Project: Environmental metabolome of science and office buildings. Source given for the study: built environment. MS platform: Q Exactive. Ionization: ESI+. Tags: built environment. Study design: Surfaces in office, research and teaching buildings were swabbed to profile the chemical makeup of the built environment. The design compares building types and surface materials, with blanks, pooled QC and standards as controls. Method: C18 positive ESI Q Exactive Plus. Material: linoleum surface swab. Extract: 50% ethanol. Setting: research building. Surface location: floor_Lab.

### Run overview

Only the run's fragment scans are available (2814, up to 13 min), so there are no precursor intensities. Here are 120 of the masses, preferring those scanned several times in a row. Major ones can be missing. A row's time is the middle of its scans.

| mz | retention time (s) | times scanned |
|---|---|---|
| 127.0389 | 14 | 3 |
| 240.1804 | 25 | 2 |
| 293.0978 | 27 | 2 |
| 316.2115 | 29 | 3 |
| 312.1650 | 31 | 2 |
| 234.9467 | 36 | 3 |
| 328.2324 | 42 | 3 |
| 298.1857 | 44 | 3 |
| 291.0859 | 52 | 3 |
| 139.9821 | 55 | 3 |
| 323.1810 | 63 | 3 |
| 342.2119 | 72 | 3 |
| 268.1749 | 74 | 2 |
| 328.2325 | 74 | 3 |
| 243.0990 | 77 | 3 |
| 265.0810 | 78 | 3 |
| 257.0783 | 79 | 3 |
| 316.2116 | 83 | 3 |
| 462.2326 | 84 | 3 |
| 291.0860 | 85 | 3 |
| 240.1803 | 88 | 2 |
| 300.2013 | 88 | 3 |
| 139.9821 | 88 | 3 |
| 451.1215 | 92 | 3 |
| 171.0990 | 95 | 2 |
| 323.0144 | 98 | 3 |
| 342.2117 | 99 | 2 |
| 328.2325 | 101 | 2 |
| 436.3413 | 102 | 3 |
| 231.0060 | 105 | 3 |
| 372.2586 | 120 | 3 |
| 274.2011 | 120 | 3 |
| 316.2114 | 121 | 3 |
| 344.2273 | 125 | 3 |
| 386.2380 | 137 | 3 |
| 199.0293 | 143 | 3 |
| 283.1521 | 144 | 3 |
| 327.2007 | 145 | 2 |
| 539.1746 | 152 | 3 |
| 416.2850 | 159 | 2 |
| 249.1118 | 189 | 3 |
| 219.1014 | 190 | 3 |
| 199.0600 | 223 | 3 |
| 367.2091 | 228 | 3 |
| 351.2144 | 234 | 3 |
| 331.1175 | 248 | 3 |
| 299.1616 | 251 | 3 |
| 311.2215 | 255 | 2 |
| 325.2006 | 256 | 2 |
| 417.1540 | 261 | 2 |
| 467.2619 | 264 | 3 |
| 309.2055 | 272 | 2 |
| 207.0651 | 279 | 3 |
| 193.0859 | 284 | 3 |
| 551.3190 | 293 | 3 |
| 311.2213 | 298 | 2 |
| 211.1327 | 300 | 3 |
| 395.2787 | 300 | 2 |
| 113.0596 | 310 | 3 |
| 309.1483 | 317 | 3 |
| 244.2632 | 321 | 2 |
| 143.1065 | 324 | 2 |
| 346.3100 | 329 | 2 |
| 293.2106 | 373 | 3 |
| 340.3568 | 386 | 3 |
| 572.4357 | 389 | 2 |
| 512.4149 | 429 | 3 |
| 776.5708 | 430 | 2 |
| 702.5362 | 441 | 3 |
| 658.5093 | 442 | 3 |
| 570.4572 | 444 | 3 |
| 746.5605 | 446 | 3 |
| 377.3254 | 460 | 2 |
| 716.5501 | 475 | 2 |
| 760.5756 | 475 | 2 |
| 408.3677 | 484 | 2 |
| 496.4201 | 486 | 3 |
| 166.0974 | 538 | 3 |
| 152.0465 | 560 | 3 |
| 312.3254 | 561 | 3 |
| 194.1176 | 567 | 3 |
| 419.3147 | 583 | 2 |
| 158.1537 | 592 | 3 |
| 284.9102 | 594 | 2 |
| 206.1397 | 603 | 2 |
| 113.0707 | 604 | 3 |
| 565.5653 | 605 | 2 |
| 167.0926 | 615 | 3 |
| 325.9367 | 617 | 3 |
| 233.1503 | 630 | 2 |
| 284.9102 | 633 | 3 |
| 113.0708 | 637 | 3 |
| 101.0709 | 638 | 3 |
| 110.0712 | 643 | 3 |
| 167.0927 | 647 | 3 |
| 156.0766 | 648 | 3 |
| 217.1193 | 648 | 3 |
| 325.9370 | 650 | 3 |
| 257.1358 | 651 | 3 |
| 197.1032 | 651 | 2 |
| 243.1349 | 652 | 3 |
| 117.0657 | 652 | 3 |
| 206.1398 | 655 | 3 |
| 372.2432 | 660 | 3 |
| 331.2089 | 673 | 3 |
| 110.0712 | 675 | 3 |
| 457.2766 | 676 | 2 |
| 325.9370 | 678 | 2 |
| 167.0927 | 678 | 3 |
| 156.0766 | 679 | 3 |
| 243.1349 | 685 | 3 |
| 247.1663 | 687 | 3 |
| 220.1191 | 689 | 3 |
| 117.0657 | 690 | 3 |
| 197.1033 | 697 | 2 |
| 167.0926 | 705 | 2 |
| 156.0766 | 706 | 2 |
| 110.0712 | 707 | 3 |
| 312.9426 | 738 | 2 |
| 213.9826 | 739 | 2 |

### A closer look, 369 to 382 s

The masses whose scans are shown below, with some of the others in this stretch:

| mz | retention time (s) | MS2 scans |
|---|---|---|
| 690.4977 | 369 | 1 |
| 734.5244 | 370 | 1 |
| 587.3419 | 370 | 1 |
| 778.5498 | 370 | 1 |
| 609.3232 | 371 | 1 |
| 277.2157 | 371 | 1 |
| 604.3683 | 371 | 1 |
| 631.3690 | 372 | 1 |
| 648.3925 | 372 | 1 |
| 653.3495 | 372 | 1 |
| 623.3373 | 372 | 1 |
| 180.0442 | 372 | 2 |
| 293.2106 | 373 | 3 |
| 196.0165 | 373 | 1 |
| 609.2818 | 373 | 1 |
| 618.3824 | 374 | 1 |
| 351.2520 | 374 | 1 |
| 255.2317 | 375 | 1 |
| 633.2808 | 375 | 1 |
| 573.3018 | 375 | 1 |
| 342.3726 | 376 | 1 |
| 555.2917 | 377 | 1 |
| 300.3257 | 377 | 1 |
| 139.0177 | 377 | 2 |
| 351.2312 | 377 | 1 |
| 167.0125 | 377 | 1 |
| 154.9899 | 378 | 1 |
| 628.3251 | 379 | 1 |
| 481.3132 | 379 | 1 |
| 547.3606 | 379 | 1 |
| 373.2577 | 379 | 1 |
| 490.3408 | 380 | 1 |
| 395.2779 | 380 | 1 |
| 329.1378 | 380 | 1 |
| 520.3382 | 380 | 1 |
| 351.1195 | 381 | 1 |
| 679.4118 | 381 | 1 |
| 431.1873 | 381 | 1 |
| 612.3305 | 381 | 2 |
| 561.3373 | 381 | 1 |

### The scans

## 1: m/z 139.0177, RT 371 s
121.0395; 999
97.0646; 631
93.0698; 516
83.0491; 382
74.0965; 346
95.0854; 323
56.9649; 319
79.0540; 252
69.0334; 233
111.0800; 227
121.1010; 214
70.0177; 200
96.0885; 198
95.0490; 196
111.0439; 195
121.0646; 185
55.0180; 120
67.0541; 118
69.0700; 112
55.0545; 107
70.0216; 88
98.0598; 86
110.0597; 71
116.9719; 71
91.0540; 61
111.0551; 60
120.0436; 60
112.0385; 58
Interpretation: Low-mass fragments fit 55.0545 C4H7+.

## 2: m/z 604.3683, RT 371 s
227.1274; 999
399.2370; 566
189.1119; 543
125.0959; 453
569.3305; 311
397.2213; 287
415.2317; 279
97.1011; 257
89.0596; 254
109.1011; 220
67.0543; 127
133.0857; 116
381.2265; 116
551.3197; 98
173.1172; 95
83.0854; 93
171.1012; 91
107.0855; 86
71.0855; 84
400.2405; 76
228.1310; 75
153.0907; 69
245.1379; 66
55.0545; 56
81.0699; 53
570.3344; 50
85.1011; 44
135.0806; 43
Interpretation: Tentative composition C30H54NO11+.
Peak assignments:
55.0545 = C4H7+
67.0543 = C5H7+
71.0855 = C5H11+
81.0699 = C6H9+
83.0854 = C6H11+
85.1011 = C6H13+
89.0596 = C4H9O2+
97.1011 = C7H13+
107.0855 = C8H11+
109.1011 = C8H13+
125.0959 = C8H13O+
133.0857 = C6H13O3+
135.0806 = C9H11O+
153.0907 = C9H13O2+
171.1012 = C9H15O3+
173.1172 = C9H17O3+
189.1119 = C9H17O4+
227.1274 = C12H19O4+
245.1379 = C12H21O5+
381.2265 = C21H33O6+
397.2213 = C21H33O7+
399.2370 = C21H35O7+
415.2317 = C21H35O8+
551.3197 = C30H47O9+ (2 H2O + NH3 lost)
569.3305 = C30H49O10+ (H2O + NH3 lost)

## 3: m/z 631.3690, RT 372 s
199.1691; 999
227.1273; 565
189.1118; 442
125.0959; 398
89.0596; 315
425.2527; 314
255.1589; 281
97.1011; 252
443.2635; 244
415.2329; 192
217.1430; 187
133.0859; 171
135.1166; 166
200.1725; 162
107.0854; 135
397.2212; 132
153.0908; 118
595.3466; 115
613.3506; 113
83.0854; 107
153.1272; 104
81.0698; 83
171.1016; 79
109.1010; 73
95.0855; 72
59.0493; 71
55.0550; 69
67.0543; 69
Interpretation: Tentative composition C32H55O12+.
Peak assignments:
55.0550 = C4H7+
59.0493 = C3H7O+
67.0543 = C5H7+
81.0698 = C6H9+
83.0854 = C6H11+
89.0596 = C4H9O2+
95.0855 = C7H11+
97.1011 = C7H13+
107.0854 = C8H11+
109.1010 = C8H13+
125.0959 = C8H13O+
133.0859 = C6H13O3+
135.1166 = C10H15+
153.0908 = C9H13O2+
153.1272 = C10H17O+
171.1016 = C9H15O3+
189.1118 = C9H17O4+
199.1691 = C12H23O2+
217.1430 = C11H21O4+
227.1273 = C12H19O4+
255.1589 = C14H23O4+
397.2212 = C21H33O7+
415.2329 = C21H35O8+
425.2527 = C23H37O7+
443.2635 = C23H39O8+
595.3466 = C32H51O10+ (2 H2O lost)

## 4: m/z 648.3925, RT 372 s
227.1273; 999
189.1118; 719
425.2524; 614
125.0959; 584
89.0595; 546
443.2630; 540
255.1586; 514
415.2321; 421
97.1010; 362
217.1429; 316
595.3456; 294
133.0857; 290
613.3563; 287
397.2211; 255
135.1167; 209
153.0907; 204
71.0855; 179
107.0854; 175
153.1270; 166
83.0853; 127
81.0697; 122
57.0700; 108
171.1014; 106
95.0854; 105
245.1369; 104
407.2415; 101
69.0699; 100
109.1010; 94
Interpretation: Tentative composition C32H58NO12+.
Peak assignments:
57.0700 = C4H9+
69.0699 = C5H9+
71.0855 = C5H11+
81.0697 = C6H9+
83.0853 = C6H11+
89.0595 = C4H9O2+
95.0854 = C7H11+
97.1010 = C7H13+
107.0854 = C8H11+
109.1010 = C8H13+
125.0959 = C8H13O+
133.0857 = C6H13O3+
135.1167 = C10H15+
153.0907 = C9H13O2+
153.1270 = C10H17O+
171.1014 = C9H15O3+
189.1118 = C9H17O4+
217.1429 = C11H21O4+
227.1273 = C12H19O4+
255.1586 = C14H23O4+
397.2211 = C21H33O7+
415.2321 = C21H35O8+
425.2524 = C23H37O7+
443.2630 = C23H39O8+
595.3456 = C32H51O10+ (2 H2O + NH3 lost)
613.3563 = C32H53O11+ (H2O + NH3 lost)

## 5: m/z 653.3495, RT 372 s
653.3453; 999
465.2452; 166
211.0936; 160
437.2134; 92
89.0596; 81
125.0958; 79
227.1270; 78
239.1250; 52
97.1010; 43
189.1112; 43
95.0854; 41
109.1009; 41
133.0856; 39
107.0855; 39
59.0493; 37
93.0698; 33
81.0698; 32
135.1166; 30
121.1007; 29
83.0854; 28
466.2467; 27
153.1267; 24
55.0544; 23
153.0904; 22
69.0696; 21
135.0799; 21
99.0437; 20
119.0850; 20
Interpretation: Ranked ion formulas (unconfirmed): C32H54NaO12+, score 0.22. Low-mass fragments fit 153.1267 C10H17O+, 135.1166 C10H15+, 135.0799 C9H11O+, 133.0856 C6H13O3+, 125.0958 C8H13O+, 121.1007 C9H13+, 119.0850 C9H11+, 109.1009 C8H13+, 107.0855 C8H11+, 99.0437 C5H7O2+, 97.1010 C7H13+, 95.0854 C7H11+, 93.0698 C7H9+, 89.0596 C4H9O2+, 83.0854 C6H11+, 81.0698 C6H9+, 69.0696 C5H9+, 59.0493 C3H7O+, 55.0544 C4H7+. Often a marker: 133.0856 (polyethylene glycol unit), 89.0596 (polyethylene glycol unit); isomers are possible.

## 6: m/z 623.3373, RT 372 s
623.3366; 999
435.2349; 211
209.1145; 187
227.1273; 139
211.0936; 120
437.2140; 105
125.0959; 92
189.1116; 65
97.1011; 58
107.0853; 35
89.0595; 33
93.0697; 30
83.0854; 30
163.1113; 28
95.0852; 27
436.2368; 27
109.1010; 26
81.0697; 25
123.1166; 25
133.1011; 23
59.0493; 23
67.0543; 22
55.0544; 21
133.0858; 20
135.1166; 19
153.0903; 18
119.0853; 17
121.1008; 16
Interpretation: C31H52NaO11+; most likely C31H52O11 as [M+Na]+. No structure assigned.
Peak assignments:
55.0544 = C4H7+
59.0493 = C3H7O+
67.0543 = C5H7+
81.0697 = C6H9+
83.0854 = C6H11+
89.0595 = C4H9O2+
93.0697 = C7H9+
95.0852 = C7H11+
97.1011 = C7H13+
107.0853 = C8H11+
109.1010 = C8H13+
119.0853 = C9H11+
121.1008 = C9H13+
123.1166 = C9H15+
125.0959 = C8H13O+
133.0858 = C6H13O3+
133.1011 = C10H13+
135.1166 = C10H15+
153.0903 = C9H13O2+
163.1113 = C11H15O+
189.1116 = C9H17O4+
209.1145 = C10H18NaO3+
211.0936 = C9H16NaO4+
227.1273 = C12H19O4+
435.2349 = C22H36NaO7+
437.2140 = C21H34NaO8+
623.3366 = precursor

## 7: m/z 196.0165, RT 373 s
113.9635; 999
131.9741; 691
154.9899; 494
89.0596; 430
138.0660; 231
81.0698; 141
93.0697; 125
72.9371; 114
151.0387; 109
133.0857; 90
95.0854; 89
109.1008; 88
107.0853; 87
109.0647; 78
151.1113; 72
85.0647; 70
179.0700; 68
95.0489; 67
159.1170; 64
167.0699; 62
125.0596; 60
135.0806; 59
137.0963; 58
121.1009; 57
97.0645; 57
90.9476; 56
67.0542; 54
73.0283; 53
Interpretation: Probably not a sample metabolite as such: iron adduct ion, FeC6H10N3O+.

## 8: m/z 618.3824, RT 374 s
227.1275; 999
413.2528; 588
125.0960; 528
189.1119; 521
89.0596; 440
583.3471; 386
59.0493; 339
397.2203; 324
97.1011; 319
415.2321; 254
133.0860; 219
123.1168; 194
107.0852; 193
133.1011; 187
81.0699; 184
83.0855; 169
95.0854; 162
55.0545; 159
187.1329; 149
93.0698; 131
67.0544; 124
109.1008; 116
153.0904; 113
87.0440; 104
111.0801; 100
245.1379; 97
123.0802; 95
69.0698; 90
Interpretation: Appears at about the same time as scan 6, and together they fit one molecule, C31H52O11, as [M+Na]+ there and [M+NH4]+ here. That would make the ion C31H56NO11+.
Peak assignments:
55.0545 = C4H7+
59.0493 = C3H7O+
67.0544 = C5H7+
69.0698 = C5H9+
81.0699 = C6H9+
83.0855 = C6H11+
87.0440 = C4H7O2+
89.0596 = C4H9O2+
93.0698 = C7H9+
95.0854 = C7H11+
97.1011 = C7H13+
107.0852 = C8H11+
109.1008 = C8H13+
111.0801 = C7H11O+
123.0802 = C8H11O+
123.1168 = C9H15+
125.0960 = C8H13O+
133.0860 = C6H13O3+
133.1011 = C10H13+
153.0904 = C9H13O2+
187.1329 = C10H19O3+
189.1119 = C9H17O4+
227.1275 = C12H19O4+
245.1379 = C12H21O5+
397.2203 = C21H33O7+
413.2528 = C22H37O7+
415.2321 = C21H35O8+
583.3471 = C31H51O10+ (H2O + NH3 lost)

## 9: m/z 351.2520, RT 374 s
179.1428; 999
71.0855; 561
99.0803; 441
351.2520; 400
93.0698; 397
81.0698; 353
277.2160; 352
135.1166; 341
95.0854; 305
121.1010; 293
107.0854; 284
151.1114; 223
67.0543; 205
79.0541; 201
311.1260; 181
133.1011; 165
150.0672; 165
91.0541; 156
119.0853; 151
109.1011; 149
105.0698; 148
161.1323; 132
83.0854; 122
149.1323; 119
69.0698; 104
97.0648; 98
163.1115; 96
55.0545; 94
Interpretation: Composition C21H35O4+; not identified further.
Peak assignments:
55.0545 = C4H7+
67.0543 = C5H7+
69.0698 = C5H9+
71.0855 = C5H11+
79.0541 = C6H7+
81.0698 = C6H9+
83.0854 = C6H11+
91.0541 = C7H7+
93.0698 = C7H9+
95.0854 = C7H11+
97.0648 = C6H9O+
99.0803 = C6H11O+
105.0698 = C8H9+
107.0854 = C8H11+
109.1011 = C8H13+
119.0853 = C9H11+
121.1010 = C9H13+
133.1011 = C10H13+
135.1166 = C10H15+
149.1323 = C11H17+
150.0672 = C9H10O2+•
151.1114 = C10H15O+
161.1323 = C12H17+
163.1115 = C11H15O+
179.1428 = C12H19O+
277.2160 = C18H29O2+ (C3H6O2 lost)
351.2520 = precursor

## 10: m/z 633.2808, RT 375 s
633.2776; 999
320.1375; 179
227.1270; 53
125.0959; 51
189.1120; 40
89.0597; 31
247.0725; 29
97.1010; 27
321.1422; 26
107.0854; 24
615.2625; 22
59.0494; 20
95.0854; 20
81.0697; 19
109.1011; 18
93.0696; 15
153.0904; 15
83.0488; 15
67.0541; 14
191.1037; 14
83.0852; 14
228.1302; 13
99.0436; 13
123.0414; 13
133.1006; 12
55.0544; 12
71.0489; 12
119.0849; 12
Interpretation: Ranked ion formulas (unconfirmed): C38H42NaO7+, score 0.09. Low-mass fragments fit 133.1006 C10H13+, 125.0959 C8H13O+, 119.0849 C9H11+, 109.1011 C8H13+, 107.0854 C8H11+, 99.0436 C5H7O2+, 97.1010 C7H13+, 95.0854 C7H11+, 93.0696 C7H9+, 89.0597 C4H9O2+, 83.0852 C6H11+, 83.0488 C5H7O+, 81.0697 C6H9+, 71.0489 C4H7O+, 67.0541 C5H7+, 59.0494 C3H7O+, 55.0544 C4H7+. Often a marker: 89.0597 (polyethylene glycol unit); isomers are possible.

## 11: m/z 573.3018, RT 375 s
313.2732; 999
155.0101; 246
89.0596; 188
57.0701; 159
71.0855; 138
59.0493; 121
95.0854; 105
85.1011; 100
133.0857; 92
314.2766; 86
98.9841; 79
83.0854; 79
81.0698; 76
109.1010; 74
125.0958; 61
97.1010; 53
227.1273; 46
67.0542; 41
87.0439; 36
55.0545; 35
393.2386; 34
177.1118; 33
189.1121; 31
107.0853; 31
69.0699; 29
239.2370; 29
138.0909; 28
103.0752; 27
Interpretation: A weak lead: LPI 16:0, C25H49O12P, [M+H]+. A better scan would help confirm this.
Peak assignments:
57.0701 = C4H9+
59.0493 = C3H7O+
67.0542 = C5H7+
71.0855 = C5H11+
81.0698 = C6H9+
83.0854 = C6H11+
85.1011 = C6H13+
89.0596 = C4H9O2+
95.0854 = C7H11+
97.1010 = C7H13+
98.9841 = H4O4P+
109.1010 = C8H13+
125.0958 = C8H13O+
133.0857 = C6H13O3+
155.0101 = C3H8O5P+
227.1273 = C12H19O4+
313.2732 = C19H37O3+

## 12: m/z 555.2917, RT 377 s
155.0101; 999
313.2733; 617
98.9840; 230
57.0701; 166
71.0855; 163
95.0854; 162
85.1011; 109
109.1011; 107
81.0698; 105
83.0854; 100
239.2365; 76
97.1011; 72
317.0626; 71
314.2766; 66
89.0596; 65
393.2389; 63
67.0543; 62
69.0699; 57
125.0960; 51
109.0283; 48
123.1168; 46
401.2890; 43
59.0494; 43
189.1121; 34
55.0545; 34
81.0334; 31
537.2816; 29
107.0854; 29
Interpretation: Elutes with scan 11, and the two masses fit one molecule, C25H49O12P, as [M+H]+ there and [M+H-H2O]+ here. Likely the lipid LPI 16:0 (C25H49O12P, [M+H-H2O]+).
Peak assignments:
57.0701 = C4H9+
59.0494 = C3H7O+
67.0543 = C5H7+
69.0699 = C5H9+
71.0855 = C5H11+
81.0698 = C6H9+
83.0854 = C6H11+
85.1011 = C6H13+
89.0596 = C4H9O2+
95.0854 = C7H11+
97.1011 = C7H13+
98.9840 = H4O4P+
109.0283 = C6H5O2+
109.1011 = C8H13+
123.1168 = C9H15+
125.0960 = C8H13O+
155.0101 = C3H8O5P+
239.2365 = C16H31O+
313.2733 = C19H37O3+
317.0626 = C9H18O10P+
393.2389 = C19H38O6P+
401.2890 = C22H41O6+

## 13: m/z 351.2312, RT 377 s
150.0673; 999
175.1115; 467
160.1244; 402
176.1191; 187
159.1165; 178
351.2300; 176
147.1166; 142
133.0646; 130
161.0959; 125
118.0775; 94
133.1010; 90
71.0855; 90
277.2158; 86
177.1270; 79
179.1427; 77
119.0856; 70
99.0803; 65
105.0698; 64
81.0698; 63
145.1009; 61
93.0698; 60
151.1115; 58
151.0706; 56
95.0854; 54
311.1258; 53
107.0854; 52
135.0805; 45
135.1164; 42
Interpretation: The ion is best explained as C24H31O2+.
Peak assignments:
71.0855 = C5H11+
81.0698 = C6H9+
93.0698 = C7H9+
95.0854 = C7H11+
99.0803 = C6H11O+
105.0698 = C8H9+
107.0854 = C8H11+
119.0856 = C9H11+
133.0646 = C9H9O+
133.1010 = C10H13+
135.0805 = C9H11O+
135.1164 = C10H15+
145.1009 = C11H13+
147.1166 = C11H15+
150.0673 = C9H10O2+•
151.1115 = C10H15O+
159.1165 = C12H15+
160.1244 = C12H16+•
161.0959 = C11H13O+
175.1115 = C12H15O+
176.1191 = C12H16O+•
177.1270 = C12H17O+
179.1427 = C12H19O+
351.2300 = precursor

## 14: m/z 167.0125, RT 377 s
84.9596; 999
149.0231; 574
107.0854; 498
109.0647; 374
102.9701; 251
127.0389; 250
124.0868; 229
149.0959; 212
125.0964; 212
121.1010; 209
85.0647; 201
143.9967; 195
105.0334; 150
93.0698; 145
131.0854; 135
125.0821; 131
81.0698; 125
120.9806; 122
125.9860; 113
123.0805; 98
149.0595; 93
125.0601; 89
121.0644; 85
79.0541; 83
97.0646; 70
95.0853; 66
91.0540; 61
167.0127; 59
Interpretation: Reads as inorganic or metal-containing ion. A better scan would help confirm this.

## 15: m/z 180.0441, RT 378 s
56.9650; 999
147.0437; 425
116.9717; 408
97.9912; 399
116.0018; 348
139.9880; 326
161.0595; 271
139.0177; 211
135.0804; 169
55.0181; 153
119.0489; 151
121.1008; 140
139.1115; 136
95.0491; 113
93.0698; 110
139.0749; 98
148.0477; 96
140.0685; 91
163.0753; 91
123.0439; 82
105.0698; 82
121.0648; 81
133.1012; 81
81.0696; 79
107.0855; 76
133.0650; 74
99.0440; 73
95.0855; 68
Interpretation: Low-mass fragments fit 105.0698 C8H9+, 99.0440 C5H7O2+, 55.0181 C3H3O+.

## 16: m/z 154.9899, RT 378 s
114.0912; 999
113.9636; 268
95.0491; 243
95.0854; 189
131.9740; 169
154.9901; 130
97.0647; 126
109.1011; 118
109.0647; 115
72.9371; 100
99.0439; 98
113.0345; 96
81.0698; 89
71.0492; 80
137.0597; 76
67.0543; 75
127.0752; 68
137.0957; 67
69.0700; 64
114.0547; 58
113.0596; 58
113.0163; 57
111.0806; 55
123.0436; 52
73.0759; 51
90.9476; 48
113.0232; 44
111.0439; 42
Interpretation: Unknown.

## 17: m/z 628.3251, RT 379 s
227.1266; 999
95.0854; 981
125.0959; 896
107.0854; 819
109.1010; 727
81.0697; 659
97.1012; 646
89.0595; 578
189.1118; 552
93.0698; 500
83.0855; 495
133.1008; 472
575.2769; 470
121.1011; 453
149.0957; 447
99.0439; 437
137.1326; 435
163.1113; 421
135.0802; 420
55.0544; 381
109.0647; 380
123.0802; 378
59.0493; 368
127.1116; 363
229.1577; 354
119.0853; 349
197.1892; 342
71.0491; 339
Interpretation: Ranked ion formulas (unconfirmed): C30H50N3O9S+, score 0.59. Under C30H50N3O9S+: fragment formulas: 575.2769 C30H43N2O7S+, 229.1577 C16H21O+, 227.1266 C12H19O4+, 197.1892 C13H25O+, 189.1118 C9H17O4+, 163.1113 C11H15O+, 149.0957 C10H13O+, 137.1326 C10H17+, 135.0802 C9H11O+, 133.1008 C10H13+, 127.1116 C8H15O+, 125.0959 C8H13O+, 123.0802 C8H11O+, 121.1011 C9H13+, 119.0853 C9H11+, 109.1010 C8H13+, 109.0647 C7H9O+, 107.0854 C8H11+, 99.0439 C5H7O2+, 97.1012 C7H13+, 95.0854 C7H11+, 93.0698 C7H9+, 89.0595 C4H9O2+, 83.0855 C6H11+, 81.0697 C6H9+, 71.0491 C4H7O+, 59.0493 C3H7O+, 55.0544 C4H7+.

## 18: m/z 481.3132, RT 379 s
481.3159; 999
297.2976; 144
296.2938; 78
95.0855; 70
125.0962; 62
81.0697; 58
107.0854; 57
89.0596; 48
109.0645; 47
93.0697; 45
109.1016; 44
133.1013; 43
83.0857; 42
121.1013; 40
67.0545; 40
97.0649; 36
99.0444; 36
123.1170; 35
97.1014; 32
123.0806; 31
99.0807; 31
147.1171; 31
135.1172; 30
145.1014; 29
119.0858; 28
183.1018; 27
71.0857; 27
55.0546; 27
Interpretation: Low-mass fragments fit 147.1171 C11H15+, 145.1014 C11H13+, 133.1013 C10H13+, 125.0962 C8H13O+, 123.1170 C9H15+, 123.0806 C8H11O+, 121.1013 C9H13+, 119.0858 C9H11+, 109.0645 C7H9O+, 107.0854 C8H11+, 99.0807 C6H11O+, 99.0444 C5H7O2+, 97.1014 C7H13+, 97.0649 C6H9O+, 95.0855 C7H11+, 93.0697 C7H9+, 89.0596 C4H9O2+, 83.0857 C6H11+, 81.0697 C6H9+, 71.0857 C5H11+, 67.0545 C5H7+, 55.0546 C4H7+. Often a marker: 89.0596 (polyethylene glycol unit); isomers are possible.

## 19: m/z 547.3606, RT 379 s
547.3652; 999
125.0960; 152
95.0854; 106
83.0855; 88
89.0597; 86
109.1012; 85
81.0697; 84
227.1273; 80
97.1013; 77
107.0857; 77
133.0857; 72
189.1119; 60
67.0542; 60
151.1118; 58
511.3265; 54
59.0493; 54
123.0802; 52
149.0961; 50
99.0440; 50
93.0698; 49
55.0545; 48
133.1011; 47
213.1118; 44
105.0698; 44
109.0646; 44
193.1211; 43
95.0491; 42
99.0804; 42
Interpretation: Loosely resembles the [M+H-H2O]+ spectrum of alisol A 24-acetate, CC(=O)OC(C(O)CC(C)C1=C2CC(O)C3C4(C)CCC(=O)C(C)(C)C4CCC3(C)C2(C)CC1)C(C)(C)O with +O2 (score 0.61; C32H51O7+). Ranked ion formulas (unconfirmed): C32H51O7+, score 0.22. Low-mass fragments fit 151.1118 C10H15O+, 149.0961 C10H13O+, 133.1011 C10H13+, 133.0857 C6H13O3+, 125.0960 C8H13O+, 123.0802 C8H11O+, 109.1012 C8H13+, 109.0646 C7H9O+, 107.0857 C8H11+, 105.0698 C8H9+, 99.0804 C6H11O+, 99.0440 C5H7O2+, 97.1013 C7H13+, 95.0854 C7H11+, 95.0491 C6H7O+, 93.0698 C7H9+, 89.0597 C4H9O2+, 83.0855 C6H11+, 81.0697 C6H9+, 67.0542 C5H7+, 59.0493 C3H7O+, 55.0545 C4H7+. Often a marker: 133.0857 (polyethylene glycol unit), 89.0597 (polyethylene glycol unit); isomers are possible.

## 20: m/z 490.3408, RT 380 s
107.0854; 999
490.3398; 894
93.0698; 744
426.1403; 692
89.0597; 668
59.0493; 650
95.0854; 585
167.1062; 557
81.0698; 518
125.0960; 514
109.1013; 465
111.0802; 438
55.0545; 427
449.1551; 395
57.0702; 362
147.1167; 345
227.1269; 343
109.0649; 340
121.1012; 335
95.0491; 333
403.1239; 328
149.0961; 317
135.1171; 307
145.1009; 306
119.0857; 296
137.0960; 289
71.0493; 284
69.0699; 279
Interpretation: Low-mass fragments fit 149.0961 C10H13O+, 147.1167 C11H15+, 145.1009 C11H13+, 137.0960 C9H13O+, 135.1171 C10H15+, 125.0960 C8H13O+, 121.1012 C9H13+, 119.0857 C9H11+, 111.0802 C7H11O+, 109.1013 C8H13+, 109.0649 C7H9O+, 107.0854 C8H11+, 95.0854 C7H11+, 95.0491 C6H7O+, 93.0698 C7H9+, 89.0597 C4H9O2+, 81.0698 C6H9+, 71.0493 C4H7O+, 69.0699 C5H9+, 59.0493 C3H7O+, 57.0702 C4H9+, 55.0545 C4H7+. Often a marker: 89.0597 (polyethylene glycol unit); isomers are possible.

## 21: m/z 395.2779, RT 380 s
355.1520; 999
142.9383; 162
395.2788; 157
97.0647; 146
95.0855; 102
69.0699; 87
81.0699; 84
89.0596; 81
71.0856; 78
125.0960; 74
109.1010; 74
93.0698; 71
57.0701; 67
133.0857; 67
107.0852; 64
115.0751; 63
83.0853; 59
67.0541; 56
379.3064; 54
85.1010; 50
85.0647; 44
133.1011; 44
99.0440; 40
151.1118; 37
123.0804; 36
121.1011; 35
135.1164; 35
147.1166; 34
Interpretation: Low-mass fragments fit 133.0857 C6H13O3+, 125.0960 C8H13O+, 115.0751 C6H11O2+, 109.1010 C8H13+, 107.0852 C8H11+, 97.0647 C6H9O+, 95.0855 C7H11+, 93.0698 C7H9+, 89.0596 C4H9O2+, 85.1010 C6H13+, 83.0853 C6H11+, 81.0699 C6H9+, 71.0856 C5H11+, 69.0699 C5H9+, 67.0541 C5H7+, 57.0701 C4H9+.

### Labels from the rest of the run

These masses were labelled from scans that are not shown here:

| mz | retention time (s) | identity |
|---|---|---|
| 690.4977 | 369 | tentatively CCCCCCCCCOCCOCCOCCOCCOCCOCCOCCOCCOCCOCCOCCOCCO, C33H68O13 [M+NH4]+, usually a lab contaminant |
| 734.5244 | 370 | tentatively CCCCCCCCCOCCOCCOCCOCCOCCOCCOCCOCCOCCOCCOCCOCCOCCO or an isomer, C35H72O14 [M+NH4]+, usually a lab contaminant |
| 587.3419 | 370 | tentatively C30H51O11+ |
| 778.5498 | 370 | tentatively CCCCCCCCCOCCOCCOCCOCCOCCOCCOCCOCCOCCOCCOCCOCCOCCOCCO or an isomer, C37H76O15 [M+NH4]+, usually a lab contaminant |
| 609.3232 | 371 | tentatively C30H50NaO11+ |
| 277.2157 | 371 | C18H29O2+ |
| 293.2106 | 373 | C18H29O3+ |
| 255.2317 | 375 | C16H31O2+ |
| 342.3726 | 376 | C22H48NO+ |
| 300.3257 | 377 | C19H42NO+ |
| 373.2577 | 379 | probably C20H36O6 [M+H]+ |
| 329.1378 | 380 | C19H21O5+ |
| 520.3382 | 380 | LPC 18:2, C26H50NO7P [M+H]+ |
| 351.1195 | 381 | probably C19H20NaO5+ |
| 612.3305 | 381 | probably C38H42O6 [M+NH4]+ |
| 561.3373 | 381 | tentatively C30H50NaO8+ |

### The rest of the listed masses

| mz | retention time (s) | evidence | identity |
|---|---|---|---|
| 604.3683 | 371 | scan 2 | tentatively C30H54NO11+ |
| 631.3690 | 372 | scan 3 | tentatively C32H55O12+ |
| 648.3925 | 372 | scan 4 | tentatively C32H58NO12+ |
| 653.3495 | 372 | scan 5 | unknown |
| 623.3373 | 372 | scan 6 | probably C31H52O11 [M+Na]+ |
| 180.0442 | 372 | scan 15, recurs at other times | unknown (perhaps background, or a peak's tail) |
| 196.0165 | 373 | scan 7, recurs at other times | probably an iron adduct ion (perhaps background, or a peak's tail) |
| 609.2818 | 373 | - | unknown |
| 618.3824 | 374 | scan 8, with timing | probably [M+NH4]+ of the molecule that gives 623.3373 (C31H52O11) |
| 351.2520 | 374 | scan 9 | C21H35O4+ |
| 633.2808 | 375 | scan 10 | unknown |
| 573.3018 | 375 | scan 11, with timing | probably [M+H]+ of the molecule that gives 555.2917 (likely LPI 16:0) |
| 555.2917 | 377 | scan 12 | likely LPI 16:0, C25H49O12P [M+H-H2O]+ |
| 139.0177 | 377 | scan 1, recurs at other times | unknown (perhaps background, or a peak's tail) |
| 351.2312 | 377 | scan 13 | C24H31O2+ |
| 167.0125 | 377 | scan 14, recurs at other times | probably an inorganic or metal-containing ion (perhaps background, or a peak's tail) |
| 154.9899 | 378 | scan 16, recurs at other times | unknown (perhaps background, or a peak's tail) |
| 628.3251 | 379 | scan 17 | unknown |
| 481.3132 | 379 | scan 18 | unknown |
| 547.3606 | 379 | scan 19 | unknown |
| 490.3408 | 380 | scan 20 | unknown |
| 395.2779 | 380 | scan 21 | unknown |
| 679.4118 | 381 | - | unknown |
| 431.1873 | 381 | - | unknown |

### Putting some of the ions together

- At 372 s, 2 masses probably come from one molecule, C31H52O11: 623.3373 [M+Na]+ and 618.3824 [M+NH4]+.
- At 377 s, 2 masses probably come from one molecule, likely LPI 16:0 (C25H49O12P): 555.2917 [M+H-H2O]+ and 573.3018 [M+H]+.